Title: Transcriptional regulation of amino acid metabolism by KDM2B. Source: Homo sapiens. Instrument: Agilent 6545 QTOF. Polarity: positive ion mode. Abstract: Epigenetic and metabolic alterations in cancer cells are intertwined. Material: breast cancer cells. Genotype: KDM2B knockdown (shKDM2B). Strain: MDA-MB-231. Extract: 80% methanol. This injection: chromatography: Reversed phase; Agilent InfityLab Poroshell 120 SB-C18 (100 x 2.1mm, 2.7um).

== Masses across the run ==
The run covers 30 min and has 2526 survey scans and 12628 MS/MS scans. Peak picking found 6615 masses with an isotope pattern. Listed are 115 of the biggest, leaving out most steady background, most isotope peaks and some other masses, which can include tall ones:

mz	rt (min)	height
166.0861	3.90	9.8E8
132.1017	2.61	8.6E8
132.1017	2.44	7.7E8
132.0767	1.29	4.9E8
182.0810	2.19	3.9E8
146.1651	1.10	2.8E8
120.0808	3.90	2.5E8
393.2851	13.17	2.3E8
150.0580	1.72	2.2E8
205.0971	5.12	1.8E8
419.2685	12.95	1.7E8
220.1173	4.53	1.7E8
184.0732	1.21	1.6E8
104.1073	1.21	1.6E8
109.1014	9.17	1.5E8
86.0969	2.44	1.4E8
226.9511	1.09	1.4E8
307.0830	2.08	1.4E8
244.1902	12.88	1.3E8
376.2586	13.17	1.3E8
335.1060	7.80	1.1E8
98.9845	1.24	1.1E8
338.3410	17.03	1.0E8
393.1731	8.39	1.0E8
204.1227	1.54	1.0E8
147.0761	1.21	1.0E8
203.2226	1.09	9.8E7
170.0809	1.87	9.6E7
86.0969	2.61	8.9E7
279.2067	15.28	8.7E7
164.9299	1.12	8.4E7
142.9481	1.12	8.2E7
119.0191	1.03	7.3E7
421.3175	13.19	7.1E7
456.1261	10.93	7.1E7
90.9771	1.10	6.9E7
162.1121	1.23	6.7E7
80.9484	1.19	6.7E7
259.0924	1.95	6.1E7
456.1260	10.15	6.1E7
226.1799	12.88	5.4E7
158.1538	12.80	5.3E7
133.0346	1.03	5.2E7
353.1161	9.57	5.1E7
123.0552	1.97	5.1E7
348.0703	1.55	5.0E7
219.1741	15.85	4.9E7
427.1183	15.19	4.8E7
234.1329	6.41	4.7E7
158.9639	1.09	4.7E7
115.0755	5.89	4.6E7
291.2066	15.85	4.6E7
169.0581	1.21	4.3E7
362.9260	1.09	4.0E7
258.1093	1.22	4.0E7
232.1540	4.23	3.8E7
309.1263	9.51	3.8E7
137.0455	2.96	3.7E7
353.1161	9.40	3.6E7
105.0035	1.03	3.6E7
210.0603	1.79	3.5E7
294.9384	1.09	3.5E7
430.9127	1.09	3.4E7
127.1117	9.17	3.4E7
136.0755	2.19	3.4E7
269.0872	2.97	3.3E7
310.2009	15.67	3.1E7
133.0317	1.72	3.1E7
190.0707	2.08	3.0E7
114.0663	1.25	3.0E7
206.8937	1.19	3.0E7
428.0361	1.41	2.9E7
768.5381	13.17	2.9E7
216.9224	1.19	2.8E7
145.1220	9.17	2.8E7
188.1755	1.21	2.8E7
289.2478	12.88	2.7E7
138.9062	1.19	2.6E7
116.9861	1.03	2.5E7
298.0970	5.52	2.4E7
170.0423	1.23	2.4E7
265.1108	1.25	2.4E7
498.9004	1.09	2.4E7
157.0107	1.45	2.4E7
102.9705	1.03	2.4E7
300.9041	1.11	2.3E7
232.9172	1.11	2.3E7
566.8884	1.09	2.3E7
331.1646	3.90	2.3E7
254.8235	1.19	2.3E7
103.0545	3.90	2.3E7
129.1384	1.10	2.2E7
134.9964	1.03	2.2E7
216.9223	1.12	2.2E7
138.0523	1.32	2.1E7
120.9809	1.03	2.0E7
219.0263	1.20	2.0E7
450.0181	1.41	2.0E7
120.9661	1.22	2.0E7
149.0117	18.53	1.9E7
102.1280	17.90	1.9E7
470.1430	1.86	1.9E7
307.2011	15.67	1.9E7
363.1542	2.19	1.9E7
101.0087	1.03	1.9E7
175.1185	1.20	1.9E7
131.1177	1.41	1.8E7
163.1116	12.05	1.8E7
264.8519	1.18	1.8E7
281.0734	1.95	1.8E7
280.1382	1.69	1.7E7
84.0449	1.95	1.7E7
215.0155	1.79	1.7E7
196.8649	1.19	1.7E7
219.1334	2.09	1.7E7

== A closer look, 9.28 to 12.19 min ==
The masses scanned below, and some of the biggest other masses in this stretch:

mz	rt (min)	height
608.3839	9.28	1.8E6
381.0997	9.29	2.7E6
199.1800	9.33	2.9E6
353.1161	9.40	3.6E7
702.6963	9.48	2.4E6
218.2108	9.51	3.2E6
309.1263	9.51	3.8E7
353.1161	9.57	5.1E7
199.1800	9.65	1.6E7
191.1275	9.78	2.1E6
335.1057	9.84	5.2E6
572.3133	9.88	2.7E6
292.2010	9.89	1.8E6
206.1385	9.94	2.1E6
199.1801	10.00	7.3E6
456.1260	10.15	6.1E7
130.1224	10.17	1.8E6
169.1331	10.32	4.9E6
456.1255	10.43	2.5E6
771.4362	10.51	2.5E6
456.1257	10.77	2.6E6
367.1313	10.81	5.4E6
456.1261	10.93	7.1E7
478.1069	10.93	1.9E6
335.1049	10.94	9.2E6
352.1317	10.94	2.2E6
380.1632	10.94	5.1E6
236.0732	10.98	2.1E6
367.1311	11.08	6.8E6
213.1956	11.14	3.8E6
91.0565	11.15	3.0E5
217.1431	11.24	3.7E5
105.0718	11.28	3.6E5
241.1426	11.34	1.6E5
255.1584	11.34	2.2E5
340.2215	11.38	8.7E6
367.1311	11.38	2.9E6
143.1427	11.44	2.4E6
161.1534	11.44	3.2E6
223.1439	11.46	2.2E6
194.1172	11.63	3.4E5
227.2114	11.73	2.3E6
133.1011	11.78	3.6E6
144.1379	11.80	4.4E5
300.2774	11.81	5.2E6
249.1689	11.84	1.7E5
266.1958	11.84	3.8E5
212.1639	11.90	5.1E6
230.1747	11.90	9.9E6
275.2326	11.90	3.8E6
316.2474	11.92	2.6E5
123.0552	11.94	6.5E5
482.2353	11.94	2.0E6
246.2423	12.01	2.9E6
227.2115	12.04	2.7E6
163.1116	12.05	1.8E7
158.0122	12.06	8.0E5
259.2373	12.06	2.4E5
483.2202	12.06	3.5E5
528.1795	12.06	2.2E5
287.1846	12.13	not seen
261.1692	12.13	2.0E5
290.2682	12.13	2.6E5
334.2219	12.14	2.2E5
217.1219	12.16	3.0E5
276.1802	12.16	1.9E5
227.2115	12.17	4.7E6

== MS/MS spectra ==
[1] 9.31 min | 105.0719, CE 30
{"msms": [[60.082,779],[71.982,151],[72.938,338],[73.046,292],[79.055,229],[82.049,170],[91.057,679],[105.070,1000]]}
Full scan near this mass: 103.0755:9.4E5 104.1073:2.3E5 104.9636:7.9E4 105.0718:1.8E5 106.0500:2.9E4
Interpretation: Losses from the precursor: CH4O to 73.046. By mass alone: 79.055 C6H7+.

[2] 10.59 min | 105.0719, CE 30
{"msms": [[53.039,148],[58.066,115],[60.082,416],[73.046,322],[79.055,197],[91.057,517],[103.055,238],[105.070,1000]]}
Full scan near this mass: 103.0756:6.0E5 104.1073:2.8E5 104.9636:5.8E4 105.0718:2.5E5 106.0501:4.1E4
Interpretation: Losses from the precursor: CH4O to 73.046. By mass alone: 103.055 C8H7+, 79.055 C6H7+.

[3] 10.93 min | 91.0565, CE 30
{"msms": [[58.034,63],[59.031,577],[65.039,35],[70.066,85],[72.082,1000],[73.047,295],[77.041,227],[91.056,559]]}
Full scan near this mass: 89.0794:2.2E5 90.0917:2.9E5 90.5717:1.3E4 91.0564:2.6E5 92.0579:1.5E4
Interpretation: Losses from the precursor: H2O to 73.047, CH4O to 59.031.

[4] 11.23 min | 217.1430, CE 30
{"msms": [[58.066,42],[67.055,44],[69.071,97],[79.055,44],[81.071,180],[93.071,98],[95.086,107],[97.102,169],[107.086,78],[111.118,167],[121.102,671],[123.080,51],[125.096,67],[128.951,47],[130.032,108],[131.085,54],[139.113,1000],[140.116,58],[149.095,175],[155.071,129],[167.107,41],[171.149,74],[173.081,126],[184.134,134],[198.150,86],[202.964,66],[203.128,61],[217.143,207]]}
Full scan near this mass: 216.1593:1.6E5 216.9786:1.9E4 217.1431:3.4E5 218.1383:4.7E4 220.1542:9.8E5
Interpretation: Tentative: 10-Methoxy-10-oxodecanoic acid (C11H20O4, [M+H]+), COC(=O)CCCCCCCCC(=O)O, or a close isomer.
Fragment ions:
m/z 67.055 C5H7+
m/z 69.071 C5H9+
m/z 79.055 C6H7+
m/z 81.071 C6H9+
m/z 93.071 C7H9+
m/z 95.086 C7H11+
m/z 97.102 C7H13+
m/z 107.086 C8H11+
m/z 111.118 C8H15+
m/z 121.102 C9H13+
m/z 131.085 C10H11+
m/z 139.113 C9H15O+
m/z 167.107 C10H15O2+
m/z 203.128 C10H19O4+
m/z 217.143 C11H21O4+ precursor

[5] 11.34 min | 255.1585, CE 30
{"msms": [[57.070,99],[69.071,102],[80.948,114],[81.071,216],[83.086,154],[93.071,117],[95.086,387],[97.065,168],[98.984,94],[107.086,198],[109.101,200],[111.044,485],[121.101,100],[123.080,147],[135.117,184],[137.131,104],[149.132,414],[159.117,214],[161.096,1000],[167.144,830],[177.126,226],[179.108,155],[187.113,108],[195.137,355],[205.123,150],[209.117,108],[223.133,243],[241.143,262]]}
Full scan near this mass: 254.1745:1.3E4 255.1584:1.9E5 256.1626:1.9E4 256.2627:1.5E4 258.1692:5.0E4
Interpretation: The ion is C14H23O4+.
Fragment ions:
m/z 57.070 C4H9+
m/z 69.071 C5H9+
m/z 81.071 C6H9+
m/z 83.086 C6H11+
m/z 93.071 C7H9+
m/z 95.086 C7H11+
m/z 97.065 C6H9O+
m/z 107.086 C8H11+
m/z 109.101 C8H13+
m/z 111.044 C6H7O2+
m/z 121.101 C9H13+
m/z 123.080 C8H11O+
m/z 135.117 C10H15+
m/z 159.117 C12H15+
m/z 161.096 C11H13O+
m/z 167.144 C11H19O+
m/z 179.108 C11H15O2+
m/z 187.113 C13H15O+
m/z 205.123 C13H17O2+
m/z 209.117 C12H17O3+
m/z 223.133 C13H19O3+

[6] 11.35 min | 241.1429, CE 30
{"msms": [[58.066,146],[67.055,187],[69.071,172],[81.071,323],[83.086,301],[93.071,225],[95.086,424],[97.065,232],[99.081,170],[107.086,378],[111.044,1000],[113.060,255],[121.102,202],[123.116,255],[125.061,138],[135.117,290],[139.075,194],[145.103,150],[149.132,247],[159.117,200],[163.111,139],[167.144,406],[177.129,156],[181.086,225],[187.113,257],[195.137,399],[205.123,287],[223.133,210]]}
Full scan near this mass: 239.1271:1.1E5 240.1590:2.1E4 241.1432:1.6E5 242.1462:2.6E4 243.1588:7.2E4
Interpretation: The ion is C13H21O4+.
Fragment ions:
m/z 67.055 C5H7+
m/z 69.071 C5H9+
m/z 81.071 C6H9+
m/z 83.086 C6H11+
m/z 93.071 C7H9+
m/z 95.086 C7H11+
m/z 97.065 C6H9O+
m/z 99.081 C6H11O+
m/z 107.086 C8H11+
m/z 111.044 C6H7O2+
m/z 113.060 C6H9O2+
m/z 121.102 C9H13+
m/z 123.116 C9H15+
m/z 125.061 C7H9O2+
m/z 135.117 C10H15+
m/z 139.075 C8H11O2+
m/z 145.103 C11H13+
m/z 159.117 C12H15+
m/z 167.144 C11H19O+
m/z 177.129 C12H17O+
m/z 181.086 C10H13O3+
m/z 187.113 C13H15O+
m/z 205.123 C13H17O2+
m/z 223.133 C13H19O3+

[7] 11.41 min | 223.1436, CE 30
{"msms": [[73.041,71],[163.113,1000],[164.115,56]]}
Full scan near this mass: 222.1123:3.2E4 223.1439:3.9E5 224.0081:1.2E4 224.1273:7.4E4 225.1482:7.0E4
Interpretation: The ion is C12H19N2O2+.
Fragment ions:
m/z 73.041 C2H5N2O+
m/z 163.113 C11H15O+

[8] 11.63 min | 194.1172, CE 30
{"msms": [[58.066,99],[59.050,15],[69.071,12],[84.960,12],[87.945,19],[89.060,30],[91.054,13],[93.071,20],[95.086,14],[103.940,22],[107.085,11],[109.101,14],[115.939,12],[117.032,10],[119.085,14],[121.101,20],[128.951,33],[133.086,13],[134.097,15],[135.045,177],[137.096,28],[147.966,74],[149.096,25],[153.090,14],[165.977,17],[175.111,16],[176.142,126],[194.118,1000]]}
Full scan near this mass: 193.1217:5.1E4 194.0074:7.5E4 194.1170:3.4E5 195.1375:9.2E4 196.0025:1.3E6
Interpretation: The ion is C11H16NO2+.
Fragment ions:
m/z 58.066 C3H8N+
m/z 59.050 C3H7O+
m/z 69.071 C5H9+
m/z 91.054 C7H7+
m/z 93.071 C7H9+
m/z 95.086 C7H11+
m/z 109.101 C8H13+
m/z 119.085 C9H11+
m/z 121.101 C9H13+
m/z 134.097 C9H12N+
m/z 135.045 C8H7O2+
m/z 137.096 C9H13O+
m/z 194.118 C11H16NO2+ precursor

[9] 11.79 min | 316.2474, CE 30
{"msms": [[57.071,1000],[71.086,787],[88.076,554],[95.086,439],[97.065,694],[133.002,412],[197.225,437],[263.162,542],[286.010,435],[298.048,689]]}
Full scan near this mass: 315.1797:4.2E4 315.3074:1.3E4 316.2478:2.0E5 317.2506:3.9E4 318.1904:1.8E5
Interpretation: The ion is C17H34NO4+.
Fragment ions:
m/z 57.071 C4H9+
m/z 71.086 C5H11+
m/z 95.086 C7H11+
m/z 97.065 C6H9O+

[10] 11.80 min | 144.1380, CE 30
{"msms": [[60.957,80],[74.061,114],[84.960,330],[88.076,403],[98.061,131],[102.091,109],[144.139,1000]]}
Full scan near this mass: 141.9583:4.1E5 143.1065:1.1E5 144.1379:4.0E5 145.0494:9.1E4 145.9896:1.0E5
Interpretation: Ion C8H18NO+, likely [M+H]+ of C8H17NO; structure open.
Candidates for C8H17NO [M+H]+, with the chance of each:
Octanamide, CCCCCCCC(N)=O, p=0.50
4-ethylhexanamide, CCC(CC)CCC(N)=O, p=0.03
something else, p=0.47
Fragment ions:
m/z 74.061 C3H8NO+
m/z 88.076 C4H10NO+
m/z 102.091 C5H12NO+
m/z 144.139 C8H18NO+ precursor

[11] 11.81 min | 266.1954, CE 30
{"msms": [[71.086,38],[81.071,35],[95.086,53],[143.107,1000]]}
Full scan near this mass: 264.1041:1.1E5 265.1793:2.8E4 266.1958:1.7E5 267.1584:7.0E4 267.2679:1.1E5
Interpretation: Ion C12H28NO5+, likely [M+NH4]+ of C12H24O5; structure open.
Candidates for C12H24O5 [M+NH4]+, with the chance of each:
2-[2-(2-hydroxyethoxy)ethoxy]ethyl hexanoate, CCCCCC(=O)OCCOCCOCCO, p=0.45
something else, p=0.55
Fragment ions:
m/z 95.086 C7H11+
m/z 143.107 C8H15O2+

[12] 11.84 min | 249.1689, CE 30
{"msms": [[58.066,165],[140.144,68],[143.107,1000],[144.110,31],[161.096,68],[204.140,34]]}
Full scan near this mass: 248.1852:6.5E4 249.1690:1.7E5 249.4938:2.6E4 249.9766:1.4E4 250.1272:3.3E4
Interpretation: Comes out with scan 11, and the two masses fit one molecule, C12H24O5, as [M+NH4]+ there and [M+H]+ here. Likely 2-[2-(2-hydroxyethoxy)ethoxy]ethyl hexanoate, CCCCCC(=O)OCCOCCOCCO (C12H24O5, [M+H]+). Class: Fatty Acyls.
Candidates for C12H24O5 [M+H]+, with the chance of each:
2-[2-(2-hydroxyethoxy)ethoxy]ethyl hexanoate, CCCCCC(=O)OCCOCCOCCO, p=0.72
something else, p=0.28
Fragment ions:
m/z 143.107 C8H15O2+
m/z 161.096 C11H13O+

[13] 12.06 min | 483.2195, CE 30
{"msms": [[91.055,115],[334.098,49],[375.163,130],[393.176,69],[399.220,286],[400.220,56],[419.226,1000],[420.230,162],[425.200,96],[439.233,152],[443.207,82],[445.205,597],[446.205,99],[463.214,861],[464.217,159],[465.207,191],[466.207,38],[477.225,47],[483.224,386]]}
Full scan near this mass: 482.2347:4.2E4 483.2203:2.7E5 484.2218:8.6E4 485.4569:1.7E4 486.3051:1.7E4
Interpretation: Tentative composition C26H29F2N4O3+.
Candidates for C26H28F2N4O3 [M+H]+, with the chance of each:
CC1CN(c2c(F)c(NCc3ccccc3)c3c(=O)c(C(=O)O)cn(C4CC4)c3c2F)CC(C)N1, p=0.16
something else, p=0.84
Fragment ions:
m/z 425.200 C23H26FN4O3+
m/z 439.233 C25H29F2N4O+
m/z 463.214 C26H28FN4O3+
m/z 483.224 C26H29F2N4O3+ precursor

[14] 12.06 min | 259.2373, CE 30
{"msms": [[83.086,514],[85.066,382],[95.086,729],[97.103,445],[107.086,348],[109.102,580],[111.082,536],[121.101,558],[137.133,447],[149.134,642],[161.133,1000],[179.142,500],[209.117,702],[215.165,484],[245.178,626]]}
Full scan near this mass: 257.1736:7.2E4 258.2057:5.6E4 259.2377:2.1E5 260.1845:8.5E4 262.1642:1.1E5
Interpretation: Tentative composition C14H31N2O2+. This scan alone may not settle the call.

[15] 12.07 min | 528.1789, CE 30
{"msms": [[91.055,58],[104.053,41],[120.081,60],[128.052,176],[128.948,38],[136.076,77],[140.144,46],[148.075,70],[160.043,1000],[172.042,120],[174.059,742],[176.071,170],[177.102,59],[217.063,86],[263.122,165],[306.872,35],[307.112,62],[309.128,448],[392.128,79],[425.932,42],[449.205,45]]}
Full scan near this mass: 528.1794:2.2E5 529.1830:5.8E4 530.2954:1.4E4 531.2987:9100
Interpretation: Ion C26H30N3O7S+, likely [M+H]+ of C26H29N3O7S; structure open.
Candidates for C26H29N3O7S [M+H]+, with the chance of each:
CC1(C)SC(C(NC(=O)Cc2ccccc2)C(=O)O)N(C(=O)CNC(=O)Cc2ccccc2)C1C(=O)O, p=0.30
something else, p=0.70
Fragment ions:
m/z 91.055 C7H7+
m/z 104.053 C4H10NS+
m/z 120.081 C8H10N+
m/z 128.052 C6H10NS+
m/z 136.076 C8H10NO+
m/z 140.144 C9H18N+
m/z 160.043 C6H10NO2S+
m/z 172.042 C7H10NO2S+
m/z 174.059 C7H12NO2S+
m/z 176.071 C10H10NO2+
m/z 177.102 C10H13N2O+
m/z 263.122 C14H19N2OS+
m/z 392.128 C18H22N3O5S+

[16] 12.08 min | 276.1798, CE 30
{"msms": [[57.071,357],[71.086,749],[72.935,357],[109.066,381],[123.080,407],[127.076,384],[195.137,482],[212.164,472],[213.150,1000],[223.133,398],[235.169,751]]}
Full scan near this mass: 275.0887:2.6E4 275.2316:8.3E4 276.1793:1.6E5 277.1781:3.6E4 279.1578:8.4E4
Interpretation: Tentative composition C13H26NO5+.
Candidates for C13H22O5 [M+NH4]+, with the chance of each:
octyl alpha-ketoglutarate, CCCCCCCCOC(=O)C(=O)CCC(=O)O, p=0.14
something else, p=0.86
Fragment ions:
m/z 57.071 C4H9+
m/z 71.086 C5H11+
m/z 109.066 C7H9O+
m/z 123.080 C8H11O+
m/z 127.076 C7H11O2+
m/z 212.164 C12H22NO2+
m/z 213.150 C12H21O3+
m/z 223.133 C13H19O3+

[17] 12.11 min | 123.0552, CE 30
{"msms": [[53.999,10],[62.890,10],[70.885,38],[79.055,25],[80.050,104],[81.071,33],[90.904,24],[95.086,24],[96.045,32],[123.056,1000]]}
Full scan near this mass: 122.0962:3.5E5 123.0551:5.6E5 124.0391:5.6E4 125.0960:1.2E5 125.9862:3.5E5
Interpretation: The ion is C6H7N2O+. This scan alone may not settle the call.

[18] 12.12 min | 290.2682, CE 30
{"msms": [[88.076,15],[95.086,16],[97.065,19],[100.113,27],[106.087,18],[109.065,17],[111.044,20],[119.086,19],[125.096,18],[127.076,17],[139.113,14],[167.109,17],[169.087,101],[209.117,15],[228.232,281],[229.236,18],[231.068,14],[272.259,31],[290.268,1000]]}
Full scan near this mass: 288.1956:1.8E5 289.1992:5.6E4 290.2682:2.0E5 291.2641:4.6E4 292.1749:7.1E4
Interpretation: Losses from the precursor: H2O to 272.259. By mass alone: 106.087 C4H12NO2+, 88.076 C4H10NO+.

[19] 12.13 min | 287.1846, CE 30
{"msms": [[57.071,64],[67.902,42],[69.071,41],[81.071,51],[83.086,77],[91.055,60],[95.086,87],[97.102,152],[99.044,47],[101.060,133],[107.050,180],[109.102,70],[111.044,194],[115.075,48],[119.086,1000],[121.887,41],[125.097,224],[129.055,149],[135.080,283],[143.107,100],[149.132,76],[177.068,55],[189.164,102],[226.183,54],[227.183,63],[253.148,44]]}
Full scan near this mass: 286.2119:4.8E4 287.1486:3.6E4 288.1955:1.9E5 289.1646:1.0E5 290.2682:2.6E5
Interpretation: Tentative composition C15H27O5+.
Fragment ions:
m/z 57.071 C4H9+
m/z 69.071 C5H9+
m/z 81.071 C6H9+
m/z 83.086 C6H11+
m/z 91.055 C7H7+
m/z 95.086 C7H11+
m/z 97.102 C7H13+
m/z 99.044 C5H7O2+
m/z 101.060 C5H9O2+
m/z 107.050 C7H7O+
m/z 109.102 C8H13+
m/z 111.044 C6H7O2+
m/z 115.075 C6H11O2+
m/z 119.086 C9H11+
m/z 125.097 C8H13O+
m/z 129.055 C6H9O3+
m/z 135.080 C9H11O+
m/z 143.107 C8H15O2+
m/z 189.164 C14H21+

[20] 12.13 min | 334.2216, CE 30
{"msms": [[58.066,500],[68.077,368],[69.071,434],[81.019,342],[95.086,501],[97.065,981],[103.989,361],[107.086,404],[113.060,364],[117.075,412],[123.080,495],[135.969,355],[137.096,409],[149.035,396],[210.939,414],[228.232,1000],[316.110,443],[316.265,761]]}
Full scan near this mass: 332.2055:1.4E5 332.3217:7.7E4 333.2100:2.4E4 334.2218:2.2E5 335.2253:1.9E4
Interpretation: Tentative composition C16H32NO6+.
Fragment ions:
m/z 58.066 C3H8N+
m/z 69.071 C5H9+
m/z 95.086 C7H11+
m/z 97.065 C6H9O+
m/z 107.086 C8H11+
m/z 113.060 C6H9O2+
m/z 123.080 C8H11O+
m/z 137.096 C9H13O+
m/z 228.232 C14H30NO+

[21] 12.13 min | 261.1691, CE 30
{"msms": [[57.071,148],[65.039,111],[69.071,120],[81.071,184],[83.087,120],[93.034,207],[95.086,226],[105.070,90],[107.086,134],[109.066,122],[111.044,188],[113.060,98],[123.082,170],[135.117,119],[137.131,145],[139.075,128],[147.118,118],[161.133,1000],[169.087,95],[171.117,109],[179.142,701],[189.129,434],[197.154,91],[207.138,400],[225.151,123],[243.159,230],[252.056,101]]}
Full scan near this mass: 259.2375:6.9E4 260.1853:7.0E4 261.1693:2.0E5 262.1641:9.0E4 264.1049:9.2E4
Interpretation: Tentatively 3-hydroxytridecanedioic acid, O=C(O)CCCCCCCCCC(O)CC(=O)O or a related isomer (C13H24O5, [M+H]+).
Candidates for C13H24O5 [M+H]+, with the chance of each:
3-hydroxytridecanedioic acid, O=C(O)CCCCCCCCCC(O)CC(=O)O, p=0.38
2-hydroxytridecanedioic acid, O=C(O)CCCCCCCCCCC(O)C(=O)O, p=0.04
something else, p=0.58
Fragment ions:
m/z 57.071 C4H9+
m/z 65.039 C5H5+
m/z 69.071 C5H9+
m/z 81.071 C6H9+
m/z 93.034 C6H5O+
m/z 95.086 C7H11+
m/z 105.070 C8H9+
m/z 107.086 C8H11+
m/z 109.066 C7H9O+
m/z 111.044 C6H7O2+
m/z 113.060 C6H9O2+
m/z 123.082 C8H11O+
m/z 135.117 C10H15+
m/z 139.075 C8H11O2+
m/z 147.118 C11H15+
m/z 161.133 C12H17+
m/z 171.117 C13H15+
m/z 189.129 C13H17O+
m/z 197.154 C12H21O2+
m/z 207.138 C13H19O2+
m/z 243.159 C13H23O4+

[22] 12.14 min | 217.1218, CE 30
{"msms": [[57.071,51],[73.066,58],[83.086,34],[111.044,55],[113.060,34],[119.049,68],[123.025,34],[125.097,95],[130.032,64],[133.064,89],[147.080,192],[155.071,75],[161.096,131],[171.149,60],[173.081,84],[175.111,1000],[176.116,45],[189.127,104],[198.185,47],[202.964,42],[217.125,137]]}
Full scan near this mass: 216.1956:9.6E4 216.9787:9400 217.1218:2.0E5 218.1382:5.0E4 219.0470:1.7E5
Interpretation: The ion is C14H17O2+.

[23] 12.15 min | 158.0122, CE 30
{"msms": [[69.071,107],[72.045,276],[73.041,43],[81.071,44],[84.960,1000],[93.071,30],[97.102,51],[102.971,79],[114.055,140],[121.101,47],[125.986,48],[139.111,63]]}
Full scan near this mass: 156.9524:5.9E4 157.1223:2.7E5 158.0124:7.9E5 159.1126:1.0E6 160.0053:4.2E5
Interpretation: Unassigned.

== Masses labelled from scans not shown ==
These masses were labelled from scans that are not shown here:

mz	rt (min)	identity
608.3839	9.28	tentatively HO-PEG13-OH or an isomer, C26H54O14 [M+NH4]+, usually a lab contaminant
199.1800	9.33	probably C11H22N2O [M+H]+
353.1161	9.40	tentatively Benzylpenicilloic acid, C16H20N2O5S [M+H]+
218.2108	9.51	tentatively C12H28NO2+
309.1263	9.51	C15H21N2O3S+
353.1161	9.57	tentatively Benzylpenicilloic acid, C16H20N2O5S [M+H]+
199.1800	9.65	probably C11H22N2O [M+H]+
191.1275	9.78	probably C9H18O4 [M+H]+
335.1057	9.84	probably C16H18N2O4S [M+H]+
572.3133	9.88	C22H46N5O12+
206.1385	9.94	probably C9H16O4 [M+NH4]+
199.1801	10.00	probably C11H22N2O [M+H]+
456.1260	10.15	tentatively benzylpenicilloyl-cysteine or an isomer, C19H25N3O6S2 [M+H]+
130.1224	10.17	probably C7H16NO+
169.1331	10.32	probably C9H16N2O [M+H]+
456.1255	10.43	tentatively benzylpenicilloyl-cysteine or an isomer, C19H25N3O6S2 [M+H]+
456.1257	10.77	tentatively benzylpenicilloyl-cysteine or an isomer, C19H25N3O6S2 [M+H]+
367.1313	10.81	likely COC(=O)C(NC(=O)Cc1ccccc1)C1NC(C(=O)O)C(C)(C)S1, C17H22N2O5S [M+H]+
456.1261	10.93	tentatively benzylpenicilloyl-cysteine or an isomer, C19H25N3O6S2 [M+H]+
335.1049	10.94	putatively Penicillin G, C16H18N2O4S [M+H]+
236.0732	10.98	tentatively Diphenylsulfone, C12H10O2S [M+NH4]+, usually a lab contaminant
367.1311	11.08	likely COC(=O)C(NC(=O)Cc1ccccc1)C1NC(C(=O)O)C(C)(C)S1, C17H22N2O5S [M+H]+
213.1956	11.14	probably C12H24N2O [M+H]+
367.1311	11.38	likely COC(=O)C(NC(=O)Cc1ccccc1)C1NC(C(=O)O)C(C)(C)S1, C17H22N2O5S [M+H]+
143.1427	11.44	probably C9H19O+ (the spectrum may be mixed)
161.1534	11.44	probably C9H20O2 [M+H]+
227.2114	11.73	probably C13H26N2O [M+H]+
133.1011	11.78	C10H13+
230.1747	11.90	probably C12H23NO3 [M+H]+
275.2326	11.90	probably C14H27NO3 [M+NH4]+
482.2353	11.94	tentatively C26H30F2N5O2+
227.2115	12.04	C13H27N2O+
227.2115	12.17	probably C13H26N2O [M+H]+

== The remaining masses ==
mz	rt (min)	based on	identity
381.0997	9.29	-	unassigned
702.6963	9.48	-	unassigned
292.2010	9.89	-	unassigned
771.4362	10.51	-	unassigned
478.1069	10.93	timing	probably [M+Na]+ of the molecule that gives 456.1261 (tentatively benzylpenicilloyl-cysteine or an isomer)
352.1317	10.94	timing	probably [M+NH4]+ of the molecule that gives 335.1049 (putatively Penicillin G)
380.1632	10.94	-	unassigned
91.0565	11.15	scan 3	unassigned
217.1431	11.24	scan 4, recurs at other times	tentatively 10-Methoxy-10-oxodecanoic acid or an isomer, C11H20O4 [M+H]+, usually a lab contaminant (perhaps background, or a peak's tail)
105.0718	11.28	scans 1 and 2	unassigned
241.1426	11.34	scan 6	C13H21O4+
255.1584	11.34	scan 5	C14H23O4+
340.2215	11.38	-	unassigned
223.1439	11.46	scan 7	C12H19N2O2+
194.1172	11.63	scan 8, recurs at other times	C11H16NO2+ (perhaps background, or a peak's tail)
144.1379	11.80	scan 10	probably C8H17NO [M+H]+
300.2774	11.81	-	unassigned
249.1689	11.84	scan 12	likely 2-[2-(2-hydroxyethoxy)ethoxy]ethyl hexanoate, C12H24O5 [M+H]+, usually a lab contaminant
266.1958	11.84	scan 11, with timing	probably [M+NH4]+ of the molecule that gives 249.1689 (likely 2-[2-(2-hydroxyethoxy)ethoxy]ethyl hexanoate), usually a lab contaminant
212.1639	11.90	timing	probably [M+H-H2O]+ of the molecule that gives 230.1747 (C12H23NO3)
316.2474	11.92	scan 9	C17H34NO4+
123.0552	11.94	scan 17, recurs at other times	probably C6H7N2O+ (perhaps background, or a peak's tail)
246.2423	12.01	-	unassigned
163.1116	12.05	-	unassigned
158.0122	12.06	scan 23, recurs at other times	unassigned (perhaps background, or a peak's tail)
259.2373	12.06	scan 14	tentatively C14H31N2O2+
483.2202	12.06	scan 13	tentatively C26H29F2N4O3+
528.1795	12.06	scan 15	probably C26H29N3O7S [M+H]+
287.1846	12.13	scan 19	tentatively C15H27O5+ (not in the survey scan, so doubtful)
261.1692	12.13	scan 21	tentatively 3-hydroxytridecanedioic acid or an isomer, C13H24O5 [M+H]+
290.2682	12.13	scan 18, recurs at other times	unassigned (perhaps background, or a peak's tail)
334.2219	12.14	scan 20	tentatively C16H32NO6+
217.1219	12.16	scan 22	probably C14H17O2+
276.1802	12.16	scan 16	tentatively C13H26NO5+

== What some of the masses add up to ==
- At 10.93 min, 2 masses probably come from one molecule, tentatively benzylpenicilloyl-cysteine or an isomer (C19H25N3O6S2): 456.1261 [M+H]+ and 478.1069 [M+Na]+.
- At 10.94 min, 2 masses probably come from one molecule, putatively Penicillin G (C16H18N2O4S): 335.1049 [M+H]+ and 352.1317 [M+NH4]+.
- At 11.84 min, 2 masses probably come from one molecule, likely 2-[2-(2-hydroxyethoxy)ethoxy]ethyl hexanoate (C12H24O5), usually a lab contaminant: 249.1689 [M+H]+ and 266.1958 [M+NH4]+.
- At 11.90 min, 2 masses probably come from one molecule, C12H23NO3: 230.1747 [M+H]+ and 212.1639 [M+H-H2O]+.